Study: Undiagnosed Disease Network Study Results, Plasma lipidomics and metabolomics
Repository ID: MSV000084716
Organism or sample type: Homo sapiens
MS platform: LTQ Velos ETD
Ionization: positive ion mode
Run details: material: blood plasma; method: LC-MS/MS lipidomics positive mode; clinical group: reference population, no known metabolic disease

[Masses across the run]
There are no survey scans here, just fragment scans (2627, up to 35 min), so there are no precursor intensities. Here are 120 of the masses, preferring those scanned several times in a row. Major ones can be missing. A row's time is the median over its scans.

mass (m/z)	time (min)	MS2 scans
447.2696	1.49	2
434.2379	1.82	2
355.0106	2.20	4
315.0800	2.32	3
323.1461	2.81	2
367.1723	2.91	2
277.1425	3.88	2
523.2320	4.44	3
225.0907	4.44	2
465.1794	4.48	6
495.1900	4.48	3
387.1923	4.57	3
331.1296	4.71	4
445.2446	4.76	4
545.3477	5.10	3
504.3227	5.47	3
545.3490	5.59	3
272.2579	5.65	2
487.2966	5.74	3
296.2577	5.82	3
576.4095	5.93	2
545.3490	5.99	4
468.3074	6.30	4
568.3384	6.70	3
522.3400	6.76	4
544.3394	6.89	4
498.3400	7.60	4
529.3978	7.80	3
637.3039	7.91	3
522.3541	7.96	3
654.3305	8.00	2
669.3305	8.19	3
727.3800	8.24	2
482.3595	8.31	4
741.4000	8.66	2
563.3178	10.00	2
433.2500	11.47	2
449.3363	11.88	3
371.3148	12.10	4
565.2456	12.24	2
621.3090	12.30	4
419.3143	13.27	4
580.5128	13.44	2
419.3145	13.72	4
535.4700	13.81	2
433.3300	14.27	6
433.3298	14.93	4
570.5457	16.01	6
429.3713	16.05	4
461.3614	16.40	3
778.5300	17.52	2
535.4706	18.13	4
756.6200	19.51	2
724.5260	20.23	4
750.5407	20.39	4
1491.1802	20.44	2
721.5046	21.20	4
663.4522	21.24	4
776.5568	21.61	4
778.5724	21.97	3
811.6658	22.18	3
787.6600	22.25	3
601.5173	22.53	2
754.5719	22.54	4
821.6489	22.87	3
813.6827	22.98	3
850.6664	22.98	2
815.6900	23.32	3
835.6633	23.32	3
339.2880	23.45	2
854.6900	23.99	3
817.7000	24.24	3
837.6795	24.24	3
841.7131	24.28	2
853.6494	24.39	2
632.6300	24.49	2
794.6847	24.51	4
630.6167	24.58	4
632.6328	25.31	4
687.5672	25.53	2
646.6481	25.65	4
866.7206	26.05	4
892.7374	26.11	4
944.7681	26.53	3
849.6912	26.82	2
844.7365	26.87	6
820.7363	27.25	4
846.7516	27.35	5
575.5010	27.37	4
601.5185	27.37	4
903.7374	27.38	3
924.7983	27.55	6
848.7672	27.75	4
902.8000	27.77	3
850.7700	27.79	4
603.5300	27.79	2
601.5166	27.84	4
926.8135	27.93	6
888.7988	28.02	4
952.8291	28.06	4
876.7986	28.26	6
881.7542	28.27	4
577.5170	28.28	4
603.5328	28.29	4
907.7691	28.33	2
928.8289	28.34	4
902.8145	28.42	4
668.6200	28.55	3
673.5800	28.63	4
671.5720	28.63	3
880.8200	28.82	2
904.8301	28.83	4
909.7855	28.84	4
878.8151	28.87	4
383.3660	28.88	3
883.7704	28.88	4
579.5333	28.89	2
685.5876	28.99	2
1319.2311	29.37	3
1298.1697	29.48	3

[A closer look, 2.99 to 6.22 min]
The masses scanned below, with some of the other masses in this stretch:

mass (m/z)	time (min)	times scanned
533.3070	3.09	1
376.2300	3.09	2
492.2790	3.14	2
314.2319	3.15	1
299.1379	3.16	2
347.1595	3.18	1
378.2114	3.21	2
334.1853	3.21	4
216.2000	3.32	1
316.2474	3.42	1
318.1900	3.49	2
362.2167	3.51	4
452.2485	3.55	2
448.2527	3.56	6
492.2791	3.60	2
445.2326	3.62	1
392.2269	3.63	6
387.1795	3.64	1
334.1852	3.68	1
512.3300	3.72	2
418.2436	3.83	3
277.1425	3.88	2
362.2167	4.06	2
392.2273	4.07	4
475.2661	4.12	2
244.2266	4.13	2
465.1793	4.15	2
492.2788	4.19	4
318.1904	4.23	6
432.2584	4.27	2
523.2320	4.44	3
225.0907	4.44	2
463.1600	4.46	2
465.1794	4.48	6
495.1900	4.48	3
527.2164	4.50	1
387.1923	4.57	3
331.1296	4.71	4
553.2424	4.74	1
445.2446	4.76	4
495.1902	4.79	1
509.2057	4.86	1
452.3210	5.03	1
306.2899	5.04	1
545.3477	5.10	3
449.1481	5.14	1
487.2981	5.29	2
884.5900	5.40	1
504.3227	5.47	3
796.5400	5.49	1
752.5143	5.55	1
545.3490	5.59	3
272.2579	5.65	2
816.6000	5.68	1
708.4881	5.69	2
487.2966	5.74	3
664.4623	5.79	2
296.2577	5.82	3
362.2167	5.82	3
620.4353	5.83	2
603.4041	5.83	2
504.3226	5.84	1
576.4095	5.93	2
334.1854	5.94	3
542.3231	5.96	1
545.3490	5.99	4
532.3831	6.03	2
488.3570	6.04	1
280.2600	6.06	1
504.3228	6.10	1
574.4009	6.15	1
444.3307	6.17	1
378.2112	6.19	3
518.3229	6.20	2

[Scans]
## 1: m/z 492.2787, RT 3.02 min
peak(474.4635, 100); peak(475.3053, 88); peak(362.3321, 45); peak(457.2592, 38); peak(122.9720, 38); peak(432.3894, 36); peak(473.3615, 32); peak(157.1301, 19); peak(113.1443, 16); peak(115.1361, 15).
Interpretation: The ion is C23H42NO10+. A better scan would help confirm this. Much of the strong signal is not assigned to this ion.

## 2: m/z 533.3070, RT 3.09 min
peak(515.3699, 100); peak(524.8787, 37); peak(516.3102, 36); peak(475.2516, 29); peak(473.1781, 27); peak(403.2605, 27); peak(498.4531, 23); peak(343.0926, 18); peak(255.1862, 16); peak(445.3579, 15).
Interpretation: Tentative composition C28H46NaO8+. A better scan would help confirm this. Much of the strong signal is not assigned to this ion.

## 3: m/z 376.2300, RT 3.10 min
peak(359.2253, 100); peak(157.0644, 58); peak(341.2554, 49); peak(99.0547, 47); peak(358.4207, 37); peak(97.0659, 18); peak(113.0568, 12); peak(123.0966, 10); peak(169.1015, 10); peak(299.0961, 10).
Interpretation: Fragments with one fitting formula: 169.1015 C13H13+, 99.0547 C4H7N2O+. No formula scored well. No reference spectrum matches.

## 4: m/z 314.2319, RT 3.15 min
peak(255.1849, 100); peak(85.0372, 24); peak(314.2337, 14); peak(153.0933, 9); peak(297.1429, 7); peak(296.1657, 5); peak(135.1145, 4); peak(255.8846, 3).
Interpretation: Tentative composition C17H32NO4+. A better scan would help confirm this.

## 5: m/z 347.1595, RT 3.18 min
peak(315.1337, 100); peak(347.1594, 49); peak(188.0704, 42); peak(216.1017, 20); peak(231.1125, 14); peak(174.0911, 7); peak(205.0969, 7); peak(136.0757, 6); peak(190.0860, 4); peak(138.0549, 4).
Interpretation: Precursor loses CH4O to 315.1337. C18H23N2O5+; most likely C18H22N2O5 as [M+H]+. No structure assigned. Confidence 0.77.

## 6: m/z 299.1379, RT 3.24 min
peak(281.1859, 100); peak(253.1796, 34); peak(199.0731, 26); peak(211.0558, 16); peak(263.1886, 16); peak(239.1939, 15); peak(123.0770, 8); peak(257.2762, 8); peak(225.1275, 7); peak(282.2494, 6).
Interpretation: Tentative composition C17H19N2O3+. A better scan would help confirm this. Much of the strong signal is not assigned to this ion.

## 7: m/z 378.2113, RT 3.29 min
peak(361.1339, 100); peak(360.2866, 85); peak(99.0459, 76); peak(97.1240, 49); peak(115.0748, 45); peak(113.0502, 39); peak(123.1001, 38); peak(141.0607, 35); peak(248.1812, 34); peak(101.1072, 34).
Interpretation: Tentative composition C17H32NO8+. A better scan would help confirm this. Much of the strong signal is not assigned to this ion.

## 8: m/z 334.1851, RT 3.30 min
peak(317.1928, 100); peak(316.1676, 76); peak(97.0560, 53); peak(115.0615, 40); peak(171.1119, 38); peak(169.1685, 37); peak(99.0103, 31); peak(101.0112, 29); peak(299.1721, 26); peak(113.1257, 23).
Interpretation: The ion is C15H28NO7+. A better scan would help confirm this. Much of the strong signal is not assigned to this ion.

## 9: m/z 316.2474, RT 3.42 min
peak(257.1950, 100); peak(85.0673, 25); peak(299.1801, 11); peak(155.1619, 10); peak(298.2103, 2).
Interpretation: Tentative composition C17H34NO4+. A better scan would help confirm this. Much of the strong signal is not assigned to this ion.

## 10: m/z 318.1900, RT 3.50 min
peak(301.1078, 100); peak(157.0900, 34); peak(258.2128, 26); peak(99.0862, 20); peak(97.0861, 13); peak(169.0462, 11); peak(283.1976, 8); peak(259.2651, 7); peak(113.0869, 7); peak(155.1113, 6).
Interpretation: The ion is C15H28NO6+. A better scan would help confirm this. Much of the strong signal is not assigned to this ion.

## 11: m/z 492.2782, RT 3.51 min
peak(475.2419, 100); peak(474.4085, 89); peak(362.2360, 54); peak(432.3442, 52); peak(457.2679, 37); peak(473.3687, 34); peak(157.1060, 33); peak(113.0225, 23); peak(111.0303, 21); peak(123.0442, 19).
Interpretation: The ion is C23H42NO10+. A better scan would help confirm this.

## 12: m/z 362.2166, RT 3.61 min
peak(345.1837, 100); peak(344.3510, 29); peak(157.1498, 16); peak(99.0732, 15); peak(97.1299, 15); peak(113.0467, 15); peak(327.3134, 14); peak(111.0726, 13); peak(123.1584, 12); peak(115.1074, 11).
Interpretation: The ion is C17H32NO7+. A better scan would help confirm this. Much of the strong signal is not assigned to this ion.

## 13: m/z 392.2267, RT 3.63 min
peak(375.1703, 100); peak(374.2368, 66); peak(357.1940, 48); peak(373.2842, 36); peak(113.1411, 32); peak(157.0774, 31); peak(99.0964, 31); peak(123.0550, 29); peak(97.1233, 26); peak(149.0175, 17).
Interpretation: Fragments with one fitting formula: 123.0550 C6H7N2O+. No formula scored well. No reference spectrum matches.

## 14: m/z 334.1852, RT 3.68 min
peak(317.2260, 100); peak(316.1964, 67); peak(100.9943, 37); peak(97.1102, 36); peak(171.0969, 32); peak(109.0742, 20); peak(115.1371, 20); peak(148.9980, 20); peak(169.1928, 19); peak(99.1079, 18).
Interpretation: The ion is C15H28NO7+. A better scan would help confirm this. Much of the strong signal is not assigned to this ion.

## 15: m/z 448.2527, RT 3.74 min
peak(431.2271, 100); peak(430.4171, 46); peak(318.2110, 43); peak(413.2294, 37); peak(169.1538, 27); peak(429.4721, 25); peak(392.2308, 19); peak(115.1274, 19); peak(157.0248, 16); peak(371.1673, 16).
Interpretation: Precursor loses NH3 to 431.2271. No formula scored well. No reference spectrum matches.

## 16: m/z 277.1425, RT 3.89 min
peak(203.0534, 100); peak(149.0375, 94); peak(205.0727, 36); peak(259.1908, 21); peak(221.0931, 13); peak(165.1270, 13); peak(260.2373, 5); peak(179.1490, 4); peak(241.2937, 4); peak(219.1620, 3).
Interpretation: Tentative composition C16H21O4+. A better scan would help confirm this. Much of the strong signal is not assigned to this ion.

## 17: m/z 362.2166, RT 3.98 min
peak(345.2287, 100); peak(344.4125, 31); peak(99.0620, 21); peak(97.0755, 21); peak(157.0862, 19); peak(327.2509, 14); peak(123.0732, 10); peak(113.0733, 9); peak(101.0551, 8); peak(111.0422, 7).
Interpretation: The ion is C17H32NO7+. A better scan would help confirm this. Much of the strong signal is not assigned to this ion.

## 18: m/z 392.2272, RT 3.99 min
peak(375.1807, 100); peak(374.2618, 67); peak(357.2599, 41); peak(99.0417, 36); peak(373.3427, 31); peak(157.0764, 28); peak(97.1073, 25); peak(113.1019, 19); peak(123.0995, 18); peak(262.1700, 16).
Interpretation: Tentative composition C18H34NO8+. A better scan would help confirm this. Much of the strong signal is not assigned to this ion.

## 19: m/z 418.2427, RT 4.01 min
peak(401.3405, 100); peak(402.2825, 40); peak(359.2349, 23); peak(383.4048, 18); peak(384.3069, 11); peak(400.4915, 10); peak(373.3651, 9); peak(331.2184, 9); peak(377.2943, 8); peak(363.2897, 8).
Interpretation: The ion is C20H36NO8+. A better scan would help confirm this. Much of the strong signal is not assigned to this ion.

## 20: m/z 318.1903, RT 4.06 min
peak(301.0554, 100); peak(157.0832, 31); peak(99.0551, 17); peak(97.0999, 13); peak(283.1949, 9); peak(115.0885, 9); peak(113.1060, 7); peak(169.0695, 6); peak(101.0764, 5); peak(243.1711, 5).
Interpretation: The ion is C15H28NO6+. A better scan would help confirm this. Much of the strong signal is not assigned to this ion.

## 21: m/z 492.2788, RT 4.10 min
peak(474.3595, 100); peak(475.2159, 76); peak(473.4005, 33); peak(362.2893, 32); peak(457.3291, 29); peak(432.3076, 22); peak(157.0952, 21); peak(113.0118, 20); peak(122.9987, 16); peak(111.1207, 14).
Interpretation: The ion is C23H42NO10+. A better scan would help confirm this. Much of the strong signal is not assigned to this ion.

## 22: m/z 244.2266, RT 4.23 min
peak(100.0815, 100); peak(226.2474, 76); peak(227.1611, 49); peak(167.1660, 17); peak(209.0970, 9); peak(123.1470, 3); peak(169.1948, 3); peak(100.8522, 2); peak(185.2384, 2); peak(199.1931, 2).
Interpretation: Tentative composition C14H30NO2+. A better scan would help confirm this. Much of the strong signal is not assigned to this ion.

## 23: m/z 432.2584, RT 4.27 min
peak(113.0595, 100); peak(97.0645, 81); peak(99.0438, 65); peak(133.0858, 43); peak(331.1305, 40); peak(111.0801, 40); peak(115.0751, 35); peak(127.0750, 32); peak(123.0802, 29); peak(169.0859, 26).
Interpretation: Fragments with one fitting formula: 133.0858 C6H13O3+, 113.0595 C6H9O2+, 111.0801 C7H11O+, 99.0438 C5H7O2+, 97.0645 C6H9O+. Often a marker: 133.0858 (polyethylene glycol unit); isomers are possible. Ranked ion formulas (unconfirmed): C21H38NO8+, score 0.59. Top candidate: [M+NH4]+ of C21H34O8. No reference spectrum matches.

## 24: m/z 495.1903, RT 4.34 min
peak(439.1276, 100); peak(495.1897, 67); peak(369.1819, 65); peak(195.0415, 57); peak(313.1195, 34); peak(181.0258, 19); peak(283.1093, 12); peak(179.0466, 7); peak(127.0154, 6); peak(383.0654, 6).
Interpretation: Precursor loses C4H8 to 439.1276. Ranked ion formulas (unconfirmed): C21H37O9P2+, score 0.55. Top candidate: [M+H]+ of C21H36O9P2. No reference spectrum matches.

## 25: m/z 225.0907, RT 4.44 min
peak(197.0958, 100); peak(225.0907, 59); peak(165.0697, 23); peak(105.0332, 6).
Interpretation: Precursor loses CO to 197.0958, C2H4O2 to 165.0697. Tentatively methyl 2-hydroxy-2,2-diphenylacetate, COC(=O)C(O)(c1ccccc1)c1ccccc1 (C15H14O3, [M+H-H2O]+). Confidence 0.69.
Candidates for C15H14O3 [M+H-H2O]+, with the chance of each:
methyl 2-hydroxy-2,2-diphenylacetate, COC(=O)C(O)(c1ccccc1)c1ccccc1 (69%)
none of these (31%)

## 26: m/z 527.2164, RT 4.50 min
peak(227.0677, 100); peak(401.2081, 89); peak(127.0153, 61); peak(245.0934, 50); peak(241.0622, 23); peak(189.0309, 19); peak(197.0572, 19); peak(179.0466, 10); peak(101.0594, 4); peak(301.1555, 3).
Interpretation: C22H41O10P2+; most likely C22H40O10P2 as [M+H]+. No structure assigned. Confidence 0.81.
Candidates for C22H40O10P2 [M+H]+, with the chance of each:
COP(=O)(OC)OCC(CO)(CO)COP(=O)(OC)Oc1ccc(C(C)(C)C)cc1C(C)(C)C (in silico) (14%)
none of these (86%)

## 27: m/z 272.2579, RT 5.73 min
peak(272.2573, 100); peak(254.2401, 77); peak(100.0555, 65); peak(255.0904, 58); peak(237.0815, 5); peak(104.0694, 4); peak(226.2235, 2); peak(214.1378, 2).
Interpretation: Tentative composition C16H34NO2+. Much of the strong signal is not assigned to this ion.

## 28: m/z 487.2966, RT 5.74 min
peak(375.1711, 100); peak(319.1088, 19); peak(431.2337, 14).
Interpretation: Precursor loses C4H8 to 431.2337. Tentatively CC(C)(C)c1cc2c(c(C(C)(C)C)c1)OP(=O)(O)Oc1c(cc(C(C)(C)C)cc1C(C)(C)C)C2 (C29H43O4P, [M+H]+). Confidence 0.54. Class: Organic phosphoric acids and derivatives.
Candidates for C29H43O4P [M+H]+, with the chance of each:
CC(C)(C)c1cc2c(c(C(C)(C)C)c1)OP(=O)(O)Oc1c(cc(C(C)(C)C)cc1C(C)(C)C)C2 (54%)
CC(C)(C)c1ccc2c(C(C)(C)C)c1Cc1c(C(C)(C)C)ccc(c1C(C)(C)C)OP(=O)(O)O2 (4%)
COP1(=O)Oc2c(cc(C(C)(C)C)cc2C(C)(C)C)-c2cc(C(C)(C)C)cc(C(C)(C)C)c2O1 (4%)
CC(C)(C)c1cc2c(c(C(C)(C)C)c1)Cc1c(cc(C(C)(C)C)cc1C(C)(C)C)OP(=O)(O)O2 (4%)
none of these (34%)

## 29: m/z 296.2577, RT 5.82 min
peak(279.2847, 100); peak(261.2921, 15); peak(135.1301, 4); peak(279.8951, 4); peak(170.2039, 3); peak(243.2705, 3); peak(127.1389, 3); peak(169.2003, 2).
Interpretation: The ion is C18H34NO2+. Much of the strong signal is not assigned to this ion.

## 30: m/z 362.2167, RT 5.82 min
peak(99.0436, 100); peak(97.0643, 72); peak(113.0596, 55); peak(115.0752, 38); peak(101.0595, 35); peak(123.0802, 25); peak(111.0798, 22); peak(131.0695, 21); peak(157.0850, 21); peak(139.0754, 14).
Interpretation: C17H32NO7+; most likely C17H28O7 as [M+NH4]+. No structure assigned. Confidence 0.80.

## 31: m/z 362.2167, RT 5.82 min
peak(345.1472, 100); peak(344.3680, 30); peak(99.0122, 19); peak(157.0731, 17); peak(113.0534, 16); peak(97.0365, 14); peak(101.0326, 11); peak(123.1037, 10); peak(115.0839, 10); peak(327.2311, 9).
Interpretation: The ion is C17H32NO7+. A better scan would help confirm this. Much of the strong signal is not assigned to this ion.

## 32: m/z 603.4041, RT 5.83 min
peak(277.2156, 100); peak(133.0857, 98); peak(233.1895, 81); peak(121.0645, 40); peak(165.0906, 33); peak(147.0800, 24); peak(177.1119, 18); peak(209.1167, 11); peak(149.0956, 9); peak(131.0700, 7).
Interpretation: Fragments with one fitting formula: 133.0857 C6H13O3+, 131.0700 C6H11O3+, 121.0645 C8H9O+. Often a marker: 133.0857 (polyethylene glycol unit); isomers are possible. Ranked ion formulas (unconfirmed): C39H55O5+, score 0.54. Top candidate: [M+H]+ of C39H54O5. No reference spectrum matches.

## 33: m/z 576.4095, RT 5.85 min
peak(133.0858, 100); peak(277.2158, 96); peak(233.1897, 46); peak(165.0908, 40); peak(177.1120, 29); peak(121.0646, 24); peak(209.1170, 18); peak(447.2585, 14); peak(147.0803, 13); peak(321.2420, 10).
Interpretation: Tentatively Anapoe-X-114, CC(C)(C)CC(C)(C)c1ccc(OCCOCCOCCOCCOCCOCCOCCOCCO)cc1 (C30H54O9, [M+NH4]+). Confidence 0.61. Class: Benzene and substituted derivatives.
Candidates for C30H54O9 [M+NH4]+, with the chance of each:
Anapoe-X-114, CC(C)(C)CC(C)(C)c1ccc(OCCOCCOCCOCCOCCOCCOCCOCCO)cc1 (61%)
none of these (39%)

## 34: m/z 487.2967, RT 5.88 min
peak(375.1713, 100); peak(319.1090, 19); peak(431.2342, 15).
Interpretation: Precursor loses C4H8 to 431.2342. Tentatively CC(C)(C)c1cc2c(c(C(C)(C)C)c1)OP(=O)(O)Oc1c(cc(C(C)(C)C)cc1C(C)(C)C)C2 (C29H43O4P, [M+H]+). Confidence 0.54. Class: Organic phosphoric acids and derivatives.
Candidates for C29H43O4P [M+H]+, with the chance of each:
CC(C)(C)c1cc2c(c(C(C)(C)C)c1)OP(=O)(O)Oc1c(cc(C(C)(C)C)cc1C(C)(C)C)C2 (54%)
CC(C)(C)c1ccc2c(C(C)(C)C)c1Cc1c(C(C)(C)C)ccc(c1C(C)(C)C)OP(=O)(O)O2 (4%)
COP1(=O)Oc2c(cc(C(C)(C)C)cc2C(C)(C)C)-c2cc(C(C)(C)C)cc(C(C)(C)C)c2O1 (4%)
CC(C)(C)c1cc2c(c(C(C)(C)C)c1)Cc1c(cc(C(C)(C)C)cc1C(C)(C)C)OP(=O)(O)O2 (4%)
none of these (34%)

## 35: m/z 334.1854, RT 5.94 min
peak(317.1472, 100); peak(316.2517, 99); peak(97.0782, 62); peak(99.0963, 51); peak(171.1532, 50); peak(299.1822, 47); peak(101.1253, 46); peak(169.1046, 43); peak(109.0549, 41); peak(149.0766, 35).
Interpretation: The ion is C15H28NO7+. A better scan would help confirm this. Much of the strong signal is not assigned to this ion.

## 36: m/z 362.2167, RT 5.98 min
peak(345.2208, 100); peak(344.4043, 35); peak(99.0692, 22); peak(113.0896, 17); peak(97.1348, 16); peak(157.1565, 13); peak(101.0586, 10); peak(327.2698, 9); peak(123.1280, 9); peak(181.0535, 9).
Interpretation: The ion is C17H32NO7+. A better scan would help confirm this. Much of the strong signal is not assigned to this ion.

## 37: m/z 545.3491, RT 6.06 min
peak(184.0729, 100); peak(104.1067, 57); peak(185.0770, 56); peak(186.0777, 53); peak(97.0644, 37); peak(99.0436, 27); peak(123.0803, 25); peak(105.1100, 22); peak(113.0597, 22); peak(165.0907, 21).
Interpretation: Fragments with one fitting formula: 123.0803 C8H11O+, 113.0597 C6H9O2+, 104.1067 C5H14NO+. Often a marker: 104.1067 (choline); isomers are possible. No formula scored well. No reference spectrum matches.

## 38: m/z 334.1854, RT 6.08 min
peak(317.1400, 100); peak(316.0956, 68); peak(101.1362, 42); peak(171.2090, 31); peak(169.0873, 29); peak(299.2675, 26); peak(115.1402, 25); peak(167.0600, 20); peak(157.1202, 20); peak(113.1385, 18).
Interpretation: The ion is C15H28NO7+. A better scan would help confirm this. Much of the strong signal is not assigned to this ion.

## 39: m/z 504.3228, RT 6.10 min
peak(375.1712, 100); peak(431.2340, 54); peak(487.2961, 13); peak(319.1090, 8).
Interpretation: Precursor loses NH3 to 487.2961. Tentative composition C29H47NO4P+. Confidence 0.59.
Candidates for C29H43O4P [M+NH4]+, with the chance of each:
CC(C)(C)c1cc2c(c(C(C)(C)C)c1)OP(=O)(O)Oc1c(cc(C(C)(C)C)cc1C(C)(C)C)C2 (47%)
none of these (53%)

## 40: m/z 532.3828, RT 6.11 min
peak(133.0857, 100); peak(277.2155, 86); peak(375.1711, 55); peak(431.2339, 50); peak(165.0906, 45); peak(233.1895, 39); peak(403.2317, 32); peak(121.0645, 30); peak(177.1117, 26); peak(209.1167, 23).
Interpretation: [M+NH4]+ of C28H50O8, probably CC(C)(C)CC(C)(C)c1ccc(OCCOCCOCCOCCOCCOCCOCCO)cc1. Confidence 0.73. Class: Benzene and substituted derivatives.
Candidates for C28H50O8 [M+NH4]+, with the chance of each:
CC(C)(C)CC(C)(C)c1ccc(OCCOCCOCCOCCOCCOCCOCCO)cc1 (73%)
none of these (27%)

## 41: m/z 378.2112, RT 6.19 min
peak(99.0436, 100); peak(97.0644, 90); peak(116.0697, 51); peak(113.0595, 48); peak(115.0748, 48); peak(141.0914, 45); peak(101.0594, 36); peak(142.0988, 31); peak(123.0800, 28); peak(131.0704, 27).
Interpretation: Tentative composition C17H32NO8+. This spectrum alone may not be enough to confirm it. Confidence 0.59.

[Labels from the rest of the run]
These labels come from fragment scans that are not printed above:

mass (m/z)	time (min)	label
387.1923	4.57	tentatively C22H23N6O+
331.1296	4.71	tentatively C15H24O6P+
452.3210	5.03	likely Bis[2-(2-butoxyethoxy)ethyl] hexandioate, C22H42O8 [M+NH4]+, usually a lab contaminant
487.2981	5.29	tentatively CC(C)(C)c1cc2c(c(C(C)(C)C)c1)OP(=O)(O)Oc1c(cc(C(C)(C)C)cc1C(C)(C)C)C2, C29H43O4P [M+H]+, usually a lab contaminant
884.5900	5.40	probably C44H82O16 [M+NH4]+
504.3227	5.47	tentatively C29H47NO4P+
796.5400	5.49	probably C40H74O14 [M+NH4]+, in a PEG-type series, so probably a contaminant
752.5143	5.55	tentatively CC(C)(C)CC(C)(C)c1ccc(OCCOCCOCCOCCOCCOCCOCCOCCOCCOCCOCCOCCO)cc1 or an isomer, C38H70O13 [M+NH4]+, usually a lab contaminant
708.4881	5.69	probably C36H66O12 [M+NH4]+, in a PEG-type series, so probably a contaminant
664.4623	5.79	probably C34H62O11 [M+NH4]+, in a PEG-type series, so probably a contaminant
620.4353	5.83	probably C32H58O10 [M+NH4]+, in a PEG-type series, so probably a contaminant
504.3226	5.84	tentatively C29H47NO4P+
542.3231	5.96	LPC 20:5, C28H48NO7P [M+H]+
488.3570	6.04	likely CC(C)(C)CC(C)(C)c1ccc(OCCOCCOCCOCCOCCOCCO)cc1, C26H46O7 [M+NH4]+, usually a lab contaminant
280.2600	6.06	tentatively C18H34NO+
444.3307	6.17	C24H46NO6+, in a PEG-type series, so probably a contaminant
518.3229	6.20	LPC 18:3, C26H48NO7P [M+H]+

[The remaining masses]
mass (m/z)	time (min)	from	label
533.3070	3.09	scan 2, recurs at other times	tentatively C28H46NaO8+ (the spectrum may be mixed) (perhaps background, or a peak's tail)
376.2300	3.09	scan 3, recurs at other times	not assigned (perhaps background, or a peak's tail)
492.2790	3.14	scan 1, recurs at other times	probably C23H42NO10+ (the spectrum may be mixed) (perhaps background, or a peak's tail)
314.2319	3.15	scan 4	tentatively C17H32NO4+
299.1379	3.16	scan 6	tentatively C17H19N2O3+ (the spectrum may be mixed)
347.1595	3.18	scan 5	probably C18H22N2O5 [M+H]+
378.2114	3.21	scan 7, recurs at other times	tentatively C17H32NO8+ (the spectrum may be mixed) (perhaps background, or a peak's tail)
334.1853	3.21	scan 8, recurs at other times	probably C15H28NO7+ (the spectrum may be mixed) (perhaps background, or a peak's tail)
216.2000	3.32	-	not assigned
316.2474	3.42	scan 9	tentatively C17H34NO4+ (the spectrum may be mixed)
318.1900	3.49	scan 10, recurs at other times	probably C15H28NO6+ (the spectrum may be mixed) (perhaps background, or a peak's tail)
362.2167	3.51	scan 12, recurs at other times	probably C17H32NO7+ (the spectrum may be mixed) (perhaps background, or a peak's tail)
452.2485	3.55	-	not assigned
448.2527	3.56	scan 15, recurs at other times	not assigned (perhaps background, or a peak's tail)
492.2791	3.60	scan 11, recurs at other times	probably C23H42NO10+ (perhaps background, or a peak's tail)
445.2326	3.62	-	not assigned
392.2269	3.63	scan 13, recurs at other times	not assigned (perhaps background, or a peak's tail)
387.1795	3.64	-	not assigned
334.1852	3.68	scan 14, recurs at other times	probably C15H28NO7+ (the spectrum may be mixed) (perhaps background, or a peak's tail)
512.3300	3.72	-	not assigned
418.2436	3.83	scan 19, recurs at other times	probably C20H36NO8+ (the spectrum may be mixed) (perhaps background, or a peak's tail)
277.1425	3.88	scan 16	tentatively C16H21O4+ (the spectrum may be mixed)
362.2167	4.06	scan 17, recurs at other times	probably C17H32NO7+ (the spectrum may be mixed) (perhaps background, or a peak's tail)
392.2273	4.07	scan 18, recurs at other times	tentatively C18H34NO8+ (the spectrum may be mixed) (perhaps background, or a peak's tail)
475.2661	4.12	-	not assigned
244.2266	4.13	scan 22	tentatively C14H30NO2+ (the spectrum may be mixed)
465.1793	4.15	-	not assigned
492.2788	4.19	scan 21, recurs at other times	probably C23H42NO10+ (the spectrum may be mixed) (perhaps background, or a peak's tail)
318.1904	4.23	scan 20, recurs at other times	probably C15H28NO6+ (the spectrum may be mixed) (perhaps background, or a peak's tail)
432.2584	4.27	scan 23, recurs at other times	not assigned (perhaps background, or a peak's tail)
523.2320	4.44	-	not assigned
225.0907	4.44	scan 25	tentatively methyl 2-hydroxy-2,2-diphenylacetate, C15H14O3 [M+H-H2O]+
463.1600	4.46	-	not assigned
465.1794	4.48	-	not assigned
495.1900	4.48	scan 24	not assigned
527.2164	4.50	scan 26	probably C22H40O10P2 [M+H]+
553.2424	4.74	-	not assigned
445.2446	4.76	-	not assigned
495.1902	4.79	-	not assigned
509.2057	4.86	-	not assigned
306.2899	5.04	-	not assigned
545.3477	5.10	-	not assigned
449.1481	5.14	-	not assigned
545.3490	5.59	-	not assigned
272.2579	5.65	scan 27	tentatively C16H34NO2+ (the spectrum may be mixed)
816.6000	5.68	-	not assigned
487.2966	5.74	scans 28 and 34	tentatively CC(C)(C)c1cc2c(c(C(C)(C)C)c1)OP(=O)(O)Oc1c(cc(C(C)(C)C)cc1C(C)(C)C)C2, C29H43O4P [M+H]+, usually a lab contaminant
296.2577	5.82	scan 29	probably C18H34NO2+ (the spectrum may be mixed)
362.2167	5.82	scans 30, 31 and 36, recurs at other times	probably C17H28O7 [M+NH4]+ (perhaps background, or a peak's tail)
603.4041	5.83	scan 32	not assigned
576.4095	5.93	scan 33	tentatively Anapoe-X-114, C30H54O9 [M+NH4]+, usually a lab contaminant
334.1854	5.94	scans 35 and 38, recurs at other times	probably C15H28NO7+ (the spectrum may be mixed) (perhaps background, or a peak's tail)
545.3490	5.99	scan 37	not assigned
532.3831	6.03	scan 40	likely CC(C)(C)CC(C)(C)c1ccc(OCCOCCOCCOCCOCCOCCOCCO)cc1, C28H50O8 [M+NH4]+, usually a lab contaminant
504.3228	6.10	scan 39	tentatively C29H47NO4P+
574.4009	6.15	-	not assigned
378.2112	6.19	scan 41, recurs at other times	tentatively C17H32NO8+ (perhaps background, or a peak's tail)